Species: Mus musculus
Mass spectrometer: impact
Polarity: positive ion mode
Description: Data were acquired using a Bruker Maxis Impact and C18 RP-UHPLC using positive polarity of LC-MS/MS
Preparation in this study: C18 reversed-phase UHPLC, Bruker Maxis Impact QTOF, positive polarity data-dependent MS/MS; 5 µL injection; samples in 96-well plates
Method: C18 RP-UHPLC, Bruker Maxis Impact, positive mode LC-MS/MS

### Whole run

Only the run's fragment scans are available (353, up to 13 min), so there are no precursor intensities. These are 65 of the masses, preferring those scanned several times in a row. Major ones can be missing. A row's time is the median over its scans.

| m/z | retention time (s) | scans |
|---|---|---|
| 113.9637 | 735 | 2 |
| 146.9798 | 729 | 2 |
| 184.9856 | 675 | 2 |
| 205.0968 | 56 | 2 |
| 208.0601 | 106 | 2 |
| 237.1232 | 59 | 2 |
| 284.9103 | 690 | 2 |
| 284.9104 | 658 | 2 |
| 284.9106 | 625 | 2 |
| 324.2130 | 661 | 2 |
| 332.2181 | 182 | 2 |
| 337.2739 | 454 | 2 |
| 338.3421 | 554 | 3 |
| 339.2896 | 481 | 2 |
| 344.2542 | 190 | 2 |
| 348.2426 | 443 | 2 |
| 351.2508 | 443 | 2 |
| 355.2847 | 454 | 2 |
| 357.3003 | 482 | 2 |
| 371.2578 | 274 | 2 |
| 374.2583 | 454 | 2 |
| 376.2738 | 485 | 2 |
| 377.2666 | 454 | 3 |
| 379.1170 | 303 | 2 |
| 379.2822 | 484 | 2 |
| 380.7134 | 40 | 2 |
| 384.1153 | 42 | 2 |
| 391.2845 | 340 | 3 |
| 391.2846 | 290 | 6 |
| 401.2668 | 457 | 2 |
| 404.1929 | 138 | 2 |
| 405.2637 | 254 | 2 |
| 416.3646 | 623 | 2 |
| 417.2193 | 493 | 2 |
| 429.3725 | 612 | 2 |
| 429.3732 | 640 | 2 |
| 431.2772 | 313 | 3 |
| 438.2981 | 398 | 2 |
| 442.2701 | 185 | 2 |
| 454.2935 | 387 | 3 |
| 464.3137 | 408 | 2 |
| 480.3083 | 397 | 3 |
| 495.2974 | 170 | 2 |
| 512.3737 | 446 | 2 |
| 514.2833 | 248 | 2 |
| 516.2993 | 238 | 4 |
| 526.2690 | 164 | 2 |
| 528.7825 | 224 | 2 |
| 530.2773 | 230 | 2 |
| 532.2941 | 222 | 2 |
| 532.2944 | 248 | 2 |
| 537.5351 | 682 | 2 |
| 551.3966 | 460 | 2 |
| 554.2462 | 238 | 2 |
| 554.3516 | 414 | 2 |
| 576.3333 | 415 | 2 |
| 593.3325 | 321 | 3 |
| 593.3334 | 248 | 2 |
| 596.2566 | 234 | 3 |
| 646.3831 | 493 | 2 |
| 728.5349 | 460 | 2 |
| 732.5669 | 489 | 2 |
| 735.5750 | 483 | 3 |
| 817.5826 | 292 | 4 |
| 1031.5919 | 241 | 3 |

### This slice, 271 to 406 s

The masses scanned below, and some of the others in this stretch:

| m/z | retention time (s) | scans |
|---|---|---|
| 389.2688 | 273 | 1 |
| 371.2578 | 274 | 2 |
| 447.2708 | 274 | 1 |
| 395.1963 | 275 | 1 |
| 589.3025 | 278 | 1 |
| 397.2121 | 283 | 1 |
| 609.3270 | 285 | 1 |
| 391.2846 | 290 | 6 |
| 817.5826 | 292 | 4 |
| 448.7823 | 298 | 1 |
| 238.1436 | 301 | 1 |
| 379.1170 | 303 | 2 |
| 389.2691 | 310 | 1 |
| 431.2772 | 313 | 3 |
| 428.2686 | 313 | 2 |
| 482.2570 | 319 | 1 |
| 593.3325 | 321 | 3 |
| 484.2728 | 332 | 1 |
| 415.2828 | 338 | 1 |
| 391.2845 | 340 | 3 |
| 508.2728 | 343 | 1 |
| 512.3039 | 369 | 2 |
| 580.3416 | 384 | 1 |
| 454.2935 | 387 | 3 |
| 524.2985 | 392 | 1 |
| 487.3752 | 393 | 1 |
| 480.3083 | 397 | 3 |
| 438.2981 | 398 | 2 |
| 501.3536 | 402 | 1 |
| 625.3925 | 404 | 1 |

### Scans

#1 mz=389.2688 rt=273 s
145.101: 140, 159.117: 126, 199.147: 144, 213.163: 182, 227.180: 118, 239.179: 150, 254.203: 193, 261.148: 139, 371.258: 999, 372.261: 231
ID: [M+H-2H2O]+ of C24H40O6; best candidate, uncertain: alpha-Phocaecholic acid, CC(CC(O)C(=O)O)C1CCC2C3C(O)CC4CC(O)CCC4(C)C3CC(O)C12C. (p = 0.67).
Ranked candidates for C24H40O6 [M+H-2H2O]+: alpha-Phocaecholic acid, CC(CC(O)C(=O)O)C1CCC2C3C(O)CC4CC(O)CCC4(C)C3CC(O)C12C, p=0.67 | CC(CC(O)C(=O)O)C1CC(O)C2C3C(O)CC4CC(O)CCC4(C)C3CCC12C, p=0.04 | CC(CC(O)C(=O)O)C1(O)CCC2C3C(O)CC4CC(O)CCC4(C)C3CCC21C, p=0.04 | CC(CCC(=O)OO)C1CCC2C3C(O)CC4CC(O)CCC4(C)C3CC(O)C12C, p=0.03 | something else, p=0.22

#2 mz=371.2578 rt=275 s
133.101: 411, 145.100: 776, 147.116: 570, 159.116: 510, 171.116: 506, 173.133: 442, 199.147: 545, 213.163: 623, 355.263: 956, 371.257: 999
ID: Ion formula C24H35O3+; adduct and structure open. (p = 1.00)

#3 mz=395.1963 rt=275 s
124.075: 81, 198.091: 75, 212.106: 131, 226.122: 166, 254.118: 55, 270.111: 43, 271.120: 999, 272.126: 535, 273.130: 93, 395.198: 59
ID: C23H27N2O4+; most likely C23H26N2O4 as [M+H]+. No structure assigned. This scan alone may not settle the call. (p = 0.84)

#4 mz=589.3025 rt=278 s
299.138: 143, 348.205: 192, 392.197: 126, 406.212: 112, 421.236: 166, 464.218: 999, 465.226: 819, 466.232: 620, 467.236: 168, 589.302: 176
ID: C33H41N4O6+; most likely C33H40N4O6 as [M+H]+. No structure assigned. (p = 0.86).
Ranked candidates for C33H40N4O6 [M+H]+: CC=C1C(=CC2=NC(=Cc3[nH]c(CC4NC(=O)C(CC)=C4C)c(C)c3CCC(=O)O)C(CCC(=O)O)=C2C)NC(=O)C1C (in silico), p=0.13 | something else, p=0.87

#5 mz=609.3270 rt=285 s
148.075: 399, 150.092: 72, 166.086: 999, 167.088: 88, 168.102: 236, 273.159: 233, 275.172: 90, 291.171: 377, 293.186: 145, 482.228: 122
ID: C33H45N4O7+; most likely C33H44N4O7 as [M+H]+. No structure assigned. (p = 0.87).
Ranked candidates for C33H44N4O7 [M+H]+: CCC1=C(C)C(Cc2[nH]c(Cc3[nH]c(CC4NC(=O)C(C)=C4CCO)c(C)c3CCC(=O)O)c(CCC(=O)O)c2C)NC1=O, p=0.10 | something else, p=0.90

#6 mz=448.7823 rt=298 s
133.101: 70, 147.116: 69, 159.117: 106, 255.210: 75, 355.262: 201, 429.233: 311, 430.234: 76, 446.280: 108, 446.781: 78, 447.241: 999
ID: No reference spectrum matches. No confident formula. Fragments with one fitting formula: 159.117 C12H15+, 147.116 C11H15+, 133.101 C10H13+.

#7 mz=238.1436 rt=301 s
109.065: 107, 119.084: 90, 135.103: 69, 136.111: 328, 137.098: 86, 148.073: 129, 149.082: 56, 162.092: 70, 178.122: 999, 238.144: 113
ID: C13H20NO3+; most likely C13H19NO3 as [M+H]+. No structure assigned. (p = 0.85)

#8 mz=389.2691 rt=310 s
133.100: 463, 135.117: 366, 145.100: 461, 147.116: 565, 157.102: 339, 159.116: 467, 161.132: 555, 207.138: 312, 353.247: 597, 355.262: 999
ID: Ion formula C24H37O4+; adduct and structure open. (p = 1.00)

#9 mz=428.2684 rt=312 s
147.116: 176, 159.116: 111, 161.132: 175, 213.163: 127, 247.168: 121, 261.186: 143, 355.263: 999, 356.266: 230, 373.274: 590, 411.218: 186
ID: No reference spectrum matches. No confident formula. Fragments with one fitting formula: 161.132 C12H17+, 159.116 C12H15+.

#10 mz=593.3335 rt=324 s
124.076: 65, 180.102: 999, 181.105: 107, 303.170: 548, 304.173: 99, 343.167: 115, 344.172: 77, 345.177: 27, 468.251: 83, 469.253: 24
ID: [M+H]+ of C33H44N4O6; best candidate, uncertain: Urobilinogen, CCC1=C(C)C(Cc2[nH]c(Cc3[nH]c(CC4NC(=O)C(C)=C4CC)c(C)c3CCC(=O)O)c(CCC(=O)O)c2C)NC1=O. (p = 0.65).
Ranked candidates for C33H44N4O6 [M+H]+: Urobilinogen, CCC1=C(C)C(Cc2[nH]c(Cc3[nH]c(CC4NC(=O)C(C)=C4CC)c(C)c3CCC(=O)O)c(CCC(=O)O)c2C)NC1=O, p=0.65 | CCC1=C(C)C(Cc2[nH]c(Cc3[nH]c(CC4NC(=O)C(CC)=C4C)c(C)c3CCC(=O)O)c(CCC(=O)O)c2C)NC1=O, p=0.06 | something else, p=0.29

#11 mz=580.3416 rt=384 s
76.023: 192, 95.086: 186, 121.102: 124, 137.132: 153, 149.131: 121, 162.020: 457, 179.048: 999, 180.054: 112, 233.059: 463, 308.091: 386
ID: Tentatively CC(C)=CCCC(C)=CCCC(C)=CCCC(C)=CCSCC(NC(=O)CCC(N)C(=O)O)C(=O)NCC(=O)O or a related isomer (C30H49N3O6S, [M+H]+). (p = 0.64)

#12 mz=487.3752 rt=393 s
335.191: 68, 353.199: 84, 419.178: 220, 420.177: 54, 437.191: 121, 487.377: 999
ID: Ion formula probably C29H52NaO4+. Another ion of the same compound would help confirm this.

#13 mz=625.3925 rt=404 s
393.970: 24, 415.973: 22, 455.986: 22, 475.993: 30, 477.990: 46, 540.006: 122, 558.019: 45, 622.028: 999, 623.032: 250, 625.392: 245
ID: Ion formula C32H58NaO10+; adduct and structure open. Another ion of the same compound would help confirm this. Some main peaks are unassigned, so the spectrum may be mixed.

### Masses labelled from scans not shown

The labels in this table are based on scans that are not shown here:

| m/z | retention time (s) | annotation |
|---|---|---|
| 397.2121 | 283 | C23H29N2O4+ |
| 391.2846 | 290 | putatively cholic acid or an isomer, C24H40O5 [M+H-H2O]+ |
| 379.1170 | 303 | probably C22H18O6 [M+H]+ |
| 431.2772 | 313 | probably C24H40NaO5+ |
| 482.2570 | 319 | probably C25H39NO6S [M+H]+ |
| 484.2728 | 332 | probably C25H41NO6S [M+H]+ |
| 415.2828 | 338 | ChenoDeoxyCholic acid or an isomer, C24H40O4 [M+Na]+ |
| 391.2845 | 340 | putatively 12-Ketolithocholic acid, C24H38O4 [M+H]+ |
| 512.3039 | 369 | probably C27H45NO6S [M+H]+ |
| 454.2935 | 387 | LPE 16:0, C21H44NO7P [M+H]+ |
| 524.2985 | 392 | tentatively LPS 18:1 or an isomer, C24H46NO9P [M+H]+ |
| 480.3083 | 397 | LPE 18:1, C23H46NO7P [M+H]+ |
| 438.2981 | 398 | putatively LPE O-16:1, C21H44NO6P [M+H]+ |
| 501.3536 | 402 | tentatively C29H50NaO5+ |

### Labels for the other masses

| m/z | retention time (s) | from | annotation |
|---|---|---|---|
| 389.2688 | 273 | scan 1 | tentatively alpha-Phocaecholic acid, C24H40O6 [M+H-2H2O]+ |
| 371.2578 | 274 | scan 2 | C24H35O3+ |
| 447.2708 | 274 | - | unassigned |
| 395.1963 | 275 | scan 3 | probably C23H26N2O4 [M+H]+ |
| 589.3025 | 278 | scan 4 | probably C33H40N4O6 [M+H]+ |
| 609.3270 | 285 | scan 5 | probably C33H44N4O7 [M+H]+ |
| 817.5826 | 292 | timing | probably [2M+H]+ of the molecule that gives 391.2846 (putatively cholic acid or an isomer) |
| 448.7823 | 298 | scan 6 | unassigned |
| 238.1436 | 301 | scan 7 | probably C13H19NO3 [M+H]+ |
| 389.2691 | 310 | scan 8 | C24H37O4+ |
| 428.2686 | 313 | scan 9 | unassigned |
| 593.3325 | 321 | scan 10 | tentatively Urobilinogen, C33H44N4O6 [M+H]+ |
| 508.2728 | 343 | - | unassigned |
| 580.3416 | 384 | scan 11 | tentatively CC(C)=CCCC(C)=CCCC(C)=CCCC(C)=CCSCC(NC(=O)CCC(N)C(=O)O)C(=O)NCC(=O)O or an isomer, C30H49N3O6S [M+H]+ |
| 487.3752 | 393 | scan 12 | tentatively C29H52NaO4+ |
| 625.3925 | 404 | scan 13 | probably C32H58NaO10+ (the spectrum may be mixed) |

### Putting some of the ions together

- At 290 s, 2 masses probably come from one molecule, putatively cholic acid or an isomer (C24H40O5): 391.2846 [M+H-H2O]+ and 817.5826 [2M+H]+.